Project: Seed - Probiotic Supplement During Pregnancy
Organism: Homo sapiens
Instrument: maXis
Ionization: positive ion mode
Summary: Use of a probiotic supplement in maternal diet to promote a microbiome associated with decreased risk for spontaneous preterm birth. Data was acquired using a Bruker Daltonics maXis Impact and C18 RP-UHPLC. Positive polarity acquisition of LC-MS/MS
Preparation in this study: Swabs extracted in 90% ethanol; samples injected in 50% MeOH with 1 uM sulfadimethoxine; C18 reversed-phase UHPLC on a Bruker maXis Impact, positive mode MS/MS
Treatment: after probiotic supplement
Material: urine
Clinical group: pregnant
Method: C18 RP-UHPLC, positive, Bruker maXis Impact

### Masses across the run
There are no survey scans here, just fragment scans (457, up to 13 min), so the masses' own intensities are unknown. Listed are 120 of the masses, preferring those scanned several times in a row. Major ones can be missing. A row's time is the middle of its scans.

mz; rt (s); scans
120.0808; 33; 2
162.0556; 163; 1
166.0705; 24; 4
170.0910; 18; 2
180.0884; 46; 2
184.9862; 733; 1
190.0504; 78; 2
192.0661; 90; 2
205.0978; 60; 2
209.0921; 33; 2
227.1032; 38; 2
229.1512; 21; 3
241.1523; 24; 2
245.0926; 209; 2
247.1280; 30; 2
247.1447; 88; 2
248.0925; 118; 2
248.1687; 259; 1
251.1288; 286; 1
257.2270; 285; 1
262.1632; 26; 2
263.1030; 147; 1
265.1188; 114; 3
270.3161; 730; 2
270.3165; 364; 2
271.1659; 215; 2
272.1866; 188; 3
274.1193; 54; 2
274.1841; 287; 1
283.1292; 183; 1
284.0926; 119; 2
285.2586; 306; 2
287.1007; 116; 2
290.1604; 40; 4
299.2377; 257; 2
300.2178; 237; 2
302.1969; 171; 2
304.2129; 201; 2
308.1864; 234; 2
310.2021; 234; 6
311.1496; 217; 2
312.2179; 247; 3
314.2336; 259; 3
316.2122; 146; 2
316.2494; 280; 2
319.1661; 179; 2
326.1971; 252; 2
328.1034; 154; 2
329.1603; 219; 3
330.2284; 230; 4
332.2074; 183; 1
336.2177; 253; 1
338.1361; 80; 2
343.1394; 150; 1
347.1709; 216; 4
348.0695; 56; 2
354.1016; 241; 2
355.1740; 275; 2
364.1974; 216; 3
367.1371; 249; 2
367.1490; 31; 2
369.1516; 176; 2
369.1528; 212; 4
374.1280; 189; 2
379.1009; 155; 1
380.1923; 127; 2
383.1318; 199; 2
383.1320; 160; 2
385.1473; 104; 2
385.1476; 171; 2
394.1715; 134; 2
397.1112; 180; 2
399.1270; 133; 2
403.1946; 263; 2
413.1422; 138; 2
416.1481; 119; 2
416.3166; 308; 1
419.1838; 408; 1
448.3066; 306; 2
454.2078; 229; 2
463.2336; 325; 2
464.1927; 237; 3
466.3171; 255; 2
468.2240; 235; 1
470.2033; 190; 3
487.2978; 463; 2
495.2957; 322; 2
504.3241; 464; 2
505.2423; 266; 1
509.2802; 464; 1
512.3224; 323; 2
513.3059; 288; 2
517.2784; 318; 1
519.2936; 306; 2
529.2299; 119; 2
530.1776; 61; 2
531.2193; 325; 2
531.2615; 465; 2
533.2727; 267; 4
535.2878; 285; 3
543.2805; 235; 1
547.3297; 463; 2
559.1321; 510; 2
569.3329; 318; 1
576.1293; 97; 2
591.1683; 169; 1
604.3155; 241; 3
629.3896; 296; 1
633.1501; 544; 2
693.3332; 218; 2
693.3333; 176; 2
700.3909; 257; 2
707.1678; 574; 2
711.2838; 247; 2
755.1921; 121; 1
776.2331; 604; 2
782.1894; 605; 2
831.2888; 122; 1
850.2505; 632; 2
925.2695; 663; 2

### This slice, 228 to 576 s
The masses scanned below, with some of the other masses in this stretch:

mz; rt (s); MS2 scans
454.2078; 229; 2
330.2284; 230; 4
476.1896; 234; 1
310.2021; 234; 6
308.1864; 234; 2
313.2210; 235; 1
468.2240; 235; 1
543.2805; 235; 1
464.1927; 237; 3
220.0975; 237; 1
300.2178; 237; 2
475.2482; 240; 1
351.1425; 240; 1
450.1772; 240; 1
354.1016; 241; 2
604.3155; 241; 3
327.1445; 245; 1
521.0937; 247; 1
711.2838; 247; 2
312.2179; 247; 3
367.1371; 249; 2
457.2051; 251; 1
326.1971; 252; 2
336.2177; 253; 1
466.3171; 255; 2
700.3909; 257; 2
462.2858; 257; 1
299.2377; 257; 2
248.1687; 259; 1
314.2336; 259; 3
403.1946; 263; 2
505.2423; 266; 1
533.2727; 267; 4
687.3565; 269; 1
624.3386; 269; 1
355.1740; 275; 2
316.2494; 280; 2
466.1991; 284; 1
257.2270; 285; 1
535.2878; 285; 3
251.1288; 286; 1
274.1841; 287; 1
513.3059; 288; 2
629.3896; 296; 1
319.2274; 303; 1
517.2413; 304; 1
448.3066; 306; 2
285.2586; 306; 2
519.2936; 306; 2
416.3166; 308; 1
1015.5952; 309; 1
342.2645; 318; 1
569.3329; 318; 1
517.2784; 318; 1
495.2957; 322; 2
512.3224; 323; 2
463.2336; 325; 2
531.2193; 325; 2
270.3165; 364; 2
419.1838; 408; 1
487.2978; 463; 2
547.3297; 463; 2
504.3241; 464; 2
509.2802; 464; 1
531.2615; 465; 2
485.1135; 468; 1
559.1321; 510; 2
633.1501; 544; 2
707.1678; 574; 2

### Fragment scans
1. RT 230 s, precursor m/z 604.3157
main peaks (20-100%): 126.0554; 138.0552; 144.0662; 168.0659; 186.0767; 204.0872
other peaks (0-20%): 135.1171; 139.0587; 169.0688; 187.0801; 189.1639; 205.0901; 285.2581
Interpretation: Ranked ion formulas (unconfirmed): C29H50NO10S+ 0.61. Under C29H50NO10S+: assigned ions: 285.2581 C21H33+, 204.0872 C8H14NO5+, 189.1639 C14H21+, 186.0767 C8H12NO4+, 168.0659 C8H10NO3+, 144.0662 C6H10NO3+, 138.0552 C7H8NO2+, 135.1171 C10H15+, 126.0554 C6H8NO2+. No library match.

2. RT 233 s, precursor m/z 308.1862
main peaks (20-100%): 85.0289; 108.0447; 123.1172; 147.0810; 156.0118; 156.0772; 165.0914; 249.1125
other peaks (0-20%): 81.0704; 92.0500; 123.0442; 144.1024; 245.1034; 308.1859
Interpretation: A weak lead: CAR 10:4, C17H25NO4, [M+H]+. This scan alone may not settle the call.
Peaks:
  81.0704: C6H9+
  85.0289: C4H5O2+
  92.0500: C6H6N+
  108.0447: C6H6NO+
  123.0442: C7H7O2+ (loss of C10H19NO2)
  123.1172: C9H15+ (loss of C8H11NO4)
  144.1024: C7H14NO2+ (loss of C10H12O2)
  147.0810: C10H11O+ (loss of C7H15NO3)
  165.0914: C10H13O2+ (loss of C7H13NO2)
  249.1125: C14H17O4+ (loss of C3H9N)
  308.1859: precursor

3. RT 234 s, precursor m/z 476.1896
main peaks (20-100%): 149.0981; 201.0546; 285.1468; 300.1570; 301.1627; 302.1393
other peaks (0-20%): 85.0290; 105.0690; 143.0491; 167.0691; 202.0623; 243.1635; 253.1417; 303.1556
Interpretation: Ion C22H31NNaO9+, likely [M+Na]+ of C22H31NO9; structure open. This ion alone may not settle the call.
Peaks:
  85.0290: C4H5O2+
  143.0491: C10H7O+
  167.0691: C7H12NaO3+
  201.0546: C12H9O3+
  243.1635: C16H21NO+•
  253.1417: C12H22NaO4+
  285.1468: C16H22NaO3+ (loss of C6H9NO6)
  300.1570: C16H23NNaO3+ (loss of C6H8O6)
  302.1393: C17H20NO4+ (loss of C5H11NaO5)

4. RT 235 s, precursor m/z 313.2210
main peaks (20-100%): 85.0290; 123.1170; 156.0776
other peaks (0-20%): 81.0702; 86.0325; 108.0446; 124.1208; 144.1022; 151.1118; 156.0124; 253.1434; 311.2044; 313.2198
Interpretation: Tentative composition C17H30NO4+. The selected precursor is its M+1 isotope peak.

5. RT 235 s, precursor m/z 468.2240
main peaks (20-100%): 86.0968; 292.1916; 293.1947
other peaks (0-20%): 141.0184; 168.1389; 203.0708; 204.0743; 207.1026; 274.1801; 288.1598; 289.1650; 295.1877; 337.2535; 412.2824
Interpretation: Ion C23H34NO9+, likely [M+H]+ of C23H33NO9; structure open.
Peaks:
  86.0968: C5H12N+
  141.0184: C6H5O4+
  168.1389: C10H18NO+
  203.0708: C12H11O3+
  207.1026: C12H15O3+
  274.1801: C17H24NO2+ (loss of C6H10O7)
  288.1598: C17H22NO3+ (loss of C6H12O6)
  289.1650: C14H25O6+ (loss of C9H9NO3)
  292.1916: C17H26NO3+ (loss of C6H8O6)
Ranked candidates for C23H33NO9 [M+H]+:
  20% COc1cc(CCCCC(=O)N2CCCCC2)ccc1OC1OC(C(=O)O)C(O)C(O)C1O (in silico)
  80% something else

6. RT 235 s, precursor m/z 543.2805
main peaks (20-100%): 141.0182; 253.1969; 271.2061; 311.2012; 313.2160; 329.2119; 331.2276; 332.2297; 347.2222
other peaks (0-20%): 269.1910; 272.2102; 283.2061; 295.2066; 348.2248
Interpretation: Ion C27H43O11+, likely [M+H]+ of C27H42O11; structure open.
Peaks:
  141.0182: C6H5O4+
  253.1969: C19H25+
  269.1910: C19H25O+
  271.2061: C19H27O+
  283.2061: C20H27O+
  295.2066: C21H27O+
  313.2160: C21H29O2+
  329.2119: C21H29O3+
  331.2276: C21H31O3+
  347.2222: C21H31O4+ (loss of C6H12O7)
Ranked candidates for C27H42O11 [M+H]+:
  27% Cortolone-3-glucuronide, CC12CC(OC3OC(C(=O)O)C(O)C(O)C3O)CCC1CCC1C2C(=O)CC2(C)C1CCC2(O)C(O)CO
  10% CC12CCC(O)CC1CCC1C2C(O)CC2(C)C1CCC2(O)C(=O)COC1OC(C(=O)O)C(O)C(O)C1O
  9% CC12CCC(OC3OC(C(=O)O)C(O)C(O)C3O)CC1CCC1C2C(=O)CC2(C)C1CCC2(O)C(O)CO
  5% CC12CCC(O)CC1CCC1C2C(=O)CC2(C)C1CCC2(OC(=O)C(O)C(O)C(O)C(O)CO)C(=O)CO
  49% something else

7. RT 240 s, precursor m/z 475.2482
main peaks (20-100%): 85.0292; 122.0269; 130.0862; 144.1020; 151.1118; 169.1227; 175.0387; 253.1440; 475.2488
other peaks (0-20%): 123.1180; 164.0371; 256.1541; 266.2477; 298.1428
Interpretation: Ion C22H39N2O7S+, likely [M+H]+ of C22H38N2O7S; structure open.
Peaks:
  85.0292: C4H5O2+
  122.0269: C3H8NO2S+
  123.1180: C9H15+
  130.0862: C6H12NO2+
  144.1020: C7H14NO2+
  151.1118: C10H15O+
  169.1227: C10H17O2+
  175.0387: C10H7O3+
  253.1440: C14H21O4+
  256.1541: C13H22NO4+
  266.2477: C17H32NO+
  298.1428: C15H22O6+•
  475.2488: precursor
Ranked candidates for C22H38N2O7S [M+H]+:
  17% CCCCCC=CC(CC(=O)OC(CC(=O)[O-])C[N+](C)(C)C)SCC(NC(C)=O)C(=O)O (in silico)
  83% something else

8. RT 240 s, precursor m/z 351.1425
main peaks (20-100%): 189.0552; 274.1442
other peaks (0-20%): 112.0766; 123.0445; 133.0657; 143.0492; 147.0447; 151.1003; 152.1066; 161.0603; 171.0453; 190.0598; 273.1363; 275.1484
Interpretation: Low-mass fragments fit 123.0445 C7H7O2+, 112.0766 C6H10NO+. Formula: undetermined. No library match.

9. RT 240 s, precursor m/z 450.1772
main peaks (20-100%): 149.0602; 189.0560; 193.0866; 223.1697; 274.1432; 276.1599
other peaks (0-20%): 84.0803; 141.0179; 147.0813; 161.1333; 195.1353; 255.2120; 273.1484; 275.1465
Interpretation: Tentative composition C22H28NO9+.
Peaks:
  84.0803: C5H10N+
  141.0179: C6H5O4+
  147.0813: C10H11O+
  149.0602: C9H9O2+
  161.1333: C12H17+
  189.0560: C11H9O3+
  193.0866: C11H13O3+
  223.1697: C14H23O2+
  255.2120: C19H27+ (loss of C3HNO9)
  273.1484: C17H21O3+ (loss of C5H7NO6)
  274.1432: C16H20NO3+ (loss of C6H8O6)
  276.1599: C16H22NO3+ (loss of C6H6O6)

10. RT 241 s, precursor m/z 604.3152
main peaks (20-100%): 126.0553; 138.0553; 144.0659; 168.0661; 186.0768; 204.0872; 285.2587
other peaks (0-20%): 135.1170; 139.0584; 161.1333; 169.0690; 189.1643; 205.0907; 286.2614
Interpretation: Ranked ion formulas (unconfirmed): C29H50NO10S+ 0.53. Under C29H50NO10S+: fragment formulas: 285.2587 C21H33+, 204.0872 C8H14NO5+, 189.1643 C14H21+, 186.0768 C8H12NO4+, 168.0661 C8H10NO3+, 161.1333 C12H17+, 144.0659 C6H10NO3+, 138.0553 C7H8NO2+, 135.1170 C10H15+, 126.0553 C6H8NO2+. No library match.

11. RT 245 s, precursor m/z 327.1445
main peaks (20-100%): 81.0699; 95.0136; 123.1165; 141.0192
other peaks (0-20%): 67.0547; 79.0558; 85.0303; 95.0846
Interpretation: Tentative composition C16H23O7+.
Peaks:
  67.0547: C5H7+
  81.0699: C6H9+
  95.0136: C5H3O2+
  123.1165: C9H15+
  141.0192: C6H5O4+ (loss of C10H18O3)

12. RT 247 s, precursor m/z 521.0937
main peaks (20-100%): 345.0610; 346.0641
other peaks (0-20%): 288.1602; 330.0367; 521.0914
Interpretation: Ion C23H21O14+, likely [M+H]+ of C23H20O14; structure open. Class: Flavonoids. This scan alone may not settle the call.
Peaks:
  330.0367: C16H10O8+•
  345.0610: C17H13O8+ (loss of C6H8O6)
  521.0914: precursor
Ranked candidates for C23H20O14 [M+H]+:
  21% COc1c(-c2ccc(OC3OC(C(=O)O)C(O)C(O)C3O)c(O)c2)oc2cc3c(c(O)c2c1=O)OCO3
  79% something else

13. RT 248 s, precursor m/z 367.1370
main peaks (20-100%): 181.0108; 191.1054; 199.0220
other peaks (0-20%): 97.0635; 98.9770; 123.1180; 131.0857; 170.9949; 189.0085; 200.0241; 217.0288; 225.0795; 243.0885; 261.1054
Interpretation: Tentative composition C16H24NaO8+.
Peaks:
  97.0635: C4H10NaO+
  123.1180: C9H15+
  131.0857: C10H11+
  181.0108: C6H6NaO5+ (loss of C10H18O3)
  191.1054: C10H16NaO2+ (loss of C6H8O6)
  199.0220: C6H8NaO6+ (loss of C10H16O2)

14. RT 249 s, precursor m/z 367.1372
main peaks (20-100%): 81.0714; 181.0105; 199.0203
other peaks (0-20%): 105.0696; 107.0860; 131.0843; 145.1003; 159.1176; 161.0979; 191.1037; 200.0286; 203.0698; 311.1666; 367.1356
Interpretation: Ion C16H24NaO8+, likely [M+Na]+ of C16H24O8; structure open.

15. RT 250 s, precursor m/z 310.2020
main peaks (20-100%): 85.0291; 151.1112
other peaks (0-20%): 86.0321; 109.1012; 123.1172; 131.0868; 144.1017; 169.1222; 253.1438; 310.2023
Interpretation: Composition C17H28NO4+; not identified further. Class: Fatty Acyls.
Peaks:
  85.0291: C4H5O2+
  109.1012: C8H13+
  123.1172: C9H15+ (loss of C8H13NO4)
  131.0868: C10H11+ (loss of C7H17NO4)
  144.1017: C7H14NO2+ (loss of C10H14O2)
  169.1222: C10H17O2+ (loss of C7H11NO2)
  253.1438: C14H21O4+ (loss of C3H7N)
  310.2023: precursor

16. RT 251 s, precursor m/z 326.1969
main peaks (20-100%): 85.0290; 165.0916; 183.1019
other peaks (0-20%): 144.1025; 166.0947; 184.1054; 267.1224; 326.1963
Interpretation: Tentative composition C17H28NO5+.
Peaks:
  85.0290: C4H5O2+
  144.1025: C7H14NO2+ (loss of C10H14O3)
  165.0916: C10H13O2+ (loss of C7H15NO3)
  183.1019: C10H15O3+ (loss of C7H13NO2)
  267.1224: C14H19O5+ (loss of C3H9N)
  326.1963: precursor

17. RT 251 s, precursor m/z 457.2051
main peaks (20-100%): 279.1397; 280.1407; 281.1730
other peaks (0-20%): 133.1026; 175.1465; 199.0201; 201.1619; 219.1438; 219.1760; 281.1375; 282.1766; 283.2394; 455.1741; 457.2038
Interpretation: Tentative composition C20H34NaO10+. This ion alone may not settle the call.

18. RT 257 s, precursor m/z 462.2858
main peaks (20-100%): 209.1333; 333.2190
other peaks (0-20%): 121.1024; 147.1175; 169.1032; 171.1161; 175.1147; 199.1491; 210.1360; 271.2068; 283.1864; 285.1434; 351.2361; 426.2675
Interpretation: Tentative composition C26H40NO6+. Class: Steroids and steroid derivatives.
Peaks:
  121.1024: C9H13+
  147.1175: C11H15+
  199.1491: C15H19+
  209.1333: C16H17+
  271.2068: C19H27O+ (loss of C7H13NO5)

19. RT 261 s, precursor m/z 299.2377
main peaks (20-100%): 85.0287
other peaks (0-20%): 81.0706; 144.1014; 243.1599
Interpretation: Composition C21H31O+; not identified further. This scan alone may not settle the call. Much of the strong signal is not assigned to this ion.

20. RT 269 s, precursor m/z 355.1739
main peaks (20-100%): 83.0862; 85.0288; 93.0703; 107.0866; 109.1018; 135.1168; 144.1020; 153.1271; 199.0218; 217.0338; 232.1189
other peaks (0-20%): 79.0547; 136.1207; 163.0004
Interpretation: Tentative composition C16H28NaO7+.
Peaks:
  79.0547: C6H7+
  83.0862: C6H11+
  85.0288: C4H5O2+
  93.0703: C7H9+
  107.0866: C8H11+
  109.1018: C8H13+
  135.1168: C10H15+
  153.1271: C10H17O+
  199.0218: C6H8NaO6+ (loss of C10H20O)
Ranked candidates for C16H28O7 [M+Na]+:
  35% CC1CCC(C(C)C)C(OC2OC(C(=O)O)C(O)C(O)C2O)C1
  65% something else

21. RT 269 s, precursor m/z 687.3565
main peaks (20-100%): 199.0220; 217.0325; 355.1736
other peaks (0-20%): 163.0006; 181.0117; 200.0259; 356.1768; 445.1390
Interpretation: Tentative composition C32H56NaO14+. Class: Organooxygen compounds.
Peaks:
  163.0006: C6H4NaO4+
  181.0117: C6H6NaO5+
  199.0220: C6H8NaO6+
  217.0325: C6H10NaO7+
  355.1736: C16H28NaO7+

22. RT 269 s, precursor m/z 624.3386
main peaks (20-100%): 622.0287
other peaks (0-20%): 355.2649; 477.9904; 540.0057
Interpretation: Tentative composition C32H50NO11+. This ion alone may not settle the call. Much of the strong signal is not assigned to this ion.

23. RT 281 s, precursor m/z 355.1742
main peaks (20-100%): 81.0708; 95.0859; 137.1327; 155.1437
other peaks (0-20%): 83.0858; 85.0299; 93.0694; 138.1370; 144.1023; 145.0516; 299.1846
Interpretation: Ion C16H28NaO7+, likely [M+Na]+ of C16H28O7; structure open. This scan alone may not settle the call.
Peaks:
  81.0708: C6H9+
  83.0858: C6H11+
  93.0694: C7H9+
  95.0859: C7H11+
  137.1327: C10H17+
  155.1437: C10H19O+
  299.1846: C14H28NaO5+ (loss of C2O2)
Ranked candidates for C16H28O7 [M+Na]+:
  39% CC1CCC(C(C)C)C(OC2OC(C(=O)O)C(O)C(O)C2O)C1
  61% something else

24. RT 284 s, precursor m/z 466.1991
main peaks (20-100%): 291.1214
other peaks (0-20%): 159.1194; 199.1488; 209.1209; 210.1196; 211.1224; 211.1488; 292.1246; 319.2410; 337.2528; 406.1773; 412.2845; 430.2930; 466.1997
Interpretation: Tentative composition C25H28N3O6+. This scan alone may not settle the call.
Peaks:
  199.1488: C15H19+
  209.1209: C15H15N+•
  211.1488: C16H19+
  291.1214: C14H17N3O4+•
  406.1773: C23H24N3O4+ (loss of C2H4O2)
  466.1997: precursor
Ranked candidates for C25H27N3O6 [M+H]+:
  22% C=CC1=C(C)C(=Cc2[nH]c(C=C3NC(=O)C(C)=C3CCC(=O)O)c(CCC(=O)O)c2C)NC1=O
  21% Uroerythrin, C=CC1=C(C)C(=O)N=C1C=c1[nH]c(=Cc2[nH]c(O)c(C)c2CCC(=O)O)c(CCC(=O)O)c1C
  57% something else

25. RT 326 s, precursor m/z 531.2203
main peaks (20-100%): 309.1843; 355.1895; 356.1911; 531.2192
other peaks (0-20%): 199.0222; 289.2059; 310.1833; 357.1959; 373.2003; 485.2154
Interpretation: Ion C26H36NaO10+, likely [M+Na]+ of C26H36O10; structure open.
Peaks:
  199.0222: C6H8NaO6+
  355.1895: C20H28NaO4+ (loss of C6H8O6)
  485.2154: C25H34NaO8+ (loss of CH2O2)
  531.2192: precursor

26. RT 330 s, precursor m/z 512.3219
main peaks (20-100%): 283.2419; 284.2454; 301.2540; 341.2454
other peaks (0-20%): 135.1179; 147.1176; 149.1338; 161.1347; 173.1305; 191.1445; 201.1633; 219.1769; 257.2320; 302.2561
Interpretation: Ion C27H46NO8+, likely [M+NH4]+ of C27H42O8; structure open. This scan alone may not settle the call.
Peaks:
  135.1179: C10H15+
  147.1176: C11H15+
  149.1338: C11H17+
  191.1445: C13H19O+
  201.1633: C15H21+
  283.2419: C21H31+
  301.2540: C21H33O+
Ranked candidates for C27H42O8 [M+NH4]+:
  13% CC(=O)C1CCC2C3CCC4CC(OC5OC(C(=O)O)C(O)C(O)C5O)CCC4(C)C3CCC12C (in silico)
  87% something else

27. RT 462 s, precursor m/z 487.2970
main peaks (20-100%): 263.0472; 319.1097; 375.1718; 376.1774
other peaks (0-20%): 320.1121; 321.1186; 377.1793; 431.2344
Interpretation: [M+H]+ of C29H43O4P; best candidate, uncertain: CC(C)(C)c1cc2c(c(C(C)(C)C)c1)OP(=O)(O)Oc1c(cc(C(C)(C)C)cc1C(C)(C)C)C2. Class: Organic phosphoric acids and derivatives.
Peaks:
  263.0472: C13H12O4P+
  319.1097: C17H20O4P+ (loss of C12H24)
  375.1718: C21H28O4P+ (loss of C8H16)
  431.2344: C25H36O4P+ (loss of C4H8)
Ranked candidates for C29H43O4P [M+H]+:
  53% CC(C)(C)c1cc2c(c(C(C)(C)C)c1)OP(=O)(O)Oc1c(cc(C(C)(C)C)cc1C(C)(C)C)C2
  4% CC(C)(C)c1ccc2c(C(C)(C)C)c1Cc1c(C(C)(C)C)ccc(c1C(C)(C)C)OP(=O)(O)O2
  4% COP1(=O)Oc2c(cc(C(C)(C)C)cc2C(C)(C)C)-c2cc(C(C)(C)C)cc(C(C)(C)C)c2O1
  4% CC(C)(C)c1cc2c(c(C(C)(C)C)c1)Cc1c(cc(C(C)(C)C)cc1C(C)(C)C)OP(=O)(O)O2
  35% something else

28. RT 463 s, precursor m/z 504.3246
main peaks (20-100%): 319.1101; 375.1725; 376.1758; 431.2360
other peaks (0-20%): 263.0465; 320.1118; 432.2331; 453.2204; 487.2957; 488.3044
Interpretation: Comes out with scan 27, and the two masses fit one molecule, C29H43O4P, as [M+H]+ there and [M+NH4]+ here. [M+NH4]+ of C29H43O4P; best candidate, uncertain: CC(C)(C)c1cc2c(c(C(C)(C)C)c1)OP(=O)(O)Oc1c(cc(C(C)(C)C)cc1C(C)(C)C)C2.
Peaks:
  263.0465: C13H12O4P+
  319.1101: C17H20O4P+ (loss of C12H27N)
  375.1725: C21H28O4P+ (loss of C8H19N)
  431.2360: C25H36O4P+ (loss of C4H11N)
  432.2331: C24H35NO4P+ (loss of C5H12)
Ranked candidates for C29H43O4P [M+NH4]+:
  61% CC(C)(C)c1cc2c(c(C(C)(C)C)c1)OP(=O)(O)Oc1c(cc(C(C)(C)C)cc1C(C)(C)C)C2
  39% something else

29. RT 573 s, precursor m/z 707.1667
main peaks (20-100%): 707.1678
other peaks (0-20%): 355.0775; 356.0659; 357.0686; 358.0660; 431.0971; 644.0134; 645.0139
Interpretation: Likely siloxane background ion. This scan alone may not settle the call.

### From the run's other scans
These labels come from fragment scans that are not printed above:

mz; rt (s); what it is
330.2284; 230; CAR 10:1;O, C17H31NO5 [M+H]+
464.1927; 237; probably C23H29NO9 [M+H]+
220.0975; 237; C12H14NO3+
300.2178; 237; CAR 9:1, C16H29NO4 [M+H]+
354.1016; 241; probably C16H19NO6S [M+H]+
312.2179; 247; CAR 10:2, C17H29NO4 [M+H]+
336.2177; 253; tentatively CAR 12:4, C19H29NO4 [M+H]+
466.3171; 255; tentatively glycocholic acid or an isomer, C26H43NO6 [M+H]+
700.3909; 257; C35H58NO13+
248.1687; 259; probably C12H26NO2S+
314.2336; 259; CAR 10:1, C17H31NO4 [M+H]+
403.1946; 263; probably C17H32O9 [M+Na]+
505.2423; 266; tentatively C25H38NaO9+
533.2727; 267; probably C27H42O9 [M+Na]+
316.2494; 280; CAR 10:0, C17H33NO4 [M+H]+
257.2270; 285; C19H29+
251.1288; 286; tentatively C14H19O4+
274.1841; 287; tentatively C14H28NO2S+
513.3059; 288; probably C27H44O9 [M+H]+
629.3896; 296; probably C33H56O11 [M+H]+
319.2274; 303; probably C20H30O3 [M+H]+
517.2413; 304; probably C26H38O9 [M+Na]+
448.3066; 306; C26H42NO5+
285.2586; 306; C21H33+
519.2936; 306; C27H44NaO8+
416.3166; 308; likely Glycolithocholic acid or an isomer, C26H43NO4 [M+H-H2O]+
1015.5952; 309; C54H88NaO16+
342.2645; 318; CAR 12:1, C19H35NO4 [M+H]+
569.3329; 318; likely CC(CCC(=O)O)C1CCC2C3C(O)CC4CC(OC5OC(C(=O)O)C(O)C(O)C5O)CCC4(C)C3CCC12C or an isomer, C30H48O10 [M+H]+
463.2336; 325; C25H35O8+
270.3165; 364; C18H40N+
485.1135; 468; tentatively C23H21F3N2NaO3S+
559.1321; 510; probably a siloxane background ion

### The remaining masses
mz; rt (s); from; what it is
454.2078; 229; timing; probably [M+H]+ of the molecule that gives 476.1896 (C22H31NO9)
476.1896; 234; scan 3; probably C22H31NO9 [M+Na]+
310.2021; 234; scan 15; C17H28NO4+
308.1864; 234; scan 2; tentatively CAR 10:4, C17H25NO4 [M+H]+
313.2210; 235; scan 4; perhaps an isotope peak of C17H30NO4+
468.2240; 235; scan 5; probably C23H33NO9 [M+H]+
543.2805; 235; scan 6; probably C27H42O11 [M+H]+
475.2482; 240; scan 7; probably C22H38N2O7S [M+H]+
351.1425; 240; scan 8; not assigned
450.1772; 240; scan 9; tentatively C22H28NO9+
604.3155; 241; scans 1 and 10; not assigned
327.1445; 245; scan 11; tentatively C16H23O7+
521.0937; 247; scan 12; probably C23H20O14 [M+H]+
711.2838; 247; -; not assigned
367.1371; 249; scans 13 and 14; probably C16H24O8 [M+Na]+
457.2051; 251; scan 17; tentatively C20H34NaO10+
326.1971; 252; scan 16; tentatively C17H28NO5+
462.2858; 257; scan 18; tentatively C26H40NO6+
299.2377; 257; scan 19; probably C21H31O+ (the spectrum may be mixed)
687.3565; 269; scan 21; tentatively C32H56NaO14+
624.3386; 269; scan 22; tentatively C32H50NO11+ (the spectrum may be mixed)
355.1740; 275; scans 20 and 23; probably C16H28O7 [M+Na]+
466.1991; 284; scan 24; tentatively C25H28N3O6+
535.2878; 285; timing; probably [M+Na]+ of the molecule that gives 513.3059 (C27H44O9)
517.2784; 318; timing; probably [M+Na]+ of the molecule that gives 512.3224 (C27H42O8)
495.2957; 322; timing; probably [M+H]+ of the molecule that gives 512.3224 (C27H42O8)
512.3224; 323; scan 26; probably C27H42O8 [M+NH4]+
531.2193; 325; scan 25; probably C26H36O10 [M+Na]+
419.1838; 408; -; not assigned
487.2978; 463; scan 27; tentatively CC(C)(C)c1cc2c(c(C(C)(C)C)c1)OP(=O)(O)Oc1c(cc(C(C)(C)C)cc1C(C)(C)C)C2, C29H43O4P [M+H]+, usually a lab contaminant
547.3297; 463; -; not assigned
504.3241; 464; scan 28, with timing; probably [M+NH4]+ of the molecule that gives 487.2978 (C29H43O4P), usually a lab contaminant
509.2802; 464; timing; probably [M+Na]+ of the molecule that gives 487.2978 (C29H43O4P), usually a lab contaminant
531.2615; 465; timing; probably [M+2Na-H]+ of the molecule that gives 487.2978 (C29H43O4P), usually a lab contaminant
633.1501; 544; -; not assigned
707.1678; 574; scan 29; probably a siloxane background ion

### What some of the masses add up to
- At 234 s, 2 masses probably come from one molecule, C22H31NO9: 476.1896 [M+Na]+ and 454.2078 [M+H]+.
- At 288 s, 2 masses probably come from one molecule, C27H44O9: 513.3059 [M+H]+ and 535.2878 [M+Na]+.
- At 323 s, 3 masses probably come from one molecule, C27H42O8: 512.3224 [M+NH4]+, 495.2957 [M+H]+ and 517.2784 [M+Na]+.
- At 463 s, 4 masses probably come from one molecule, tentatively CC(C)(C)c1cc2c(c(C(C)(C)C)c1)OP(=O)(O)Oc1c(cc(C(C)(C)C)cc1C(C)(C)C)C2 (C29H43O4P), usually a lab contaminant: 487.2978 [M+H]+, 509.2802 [M+Na]+, 504.3241 [M+NH4]+ and 531.2615 [M+2Na-H]+.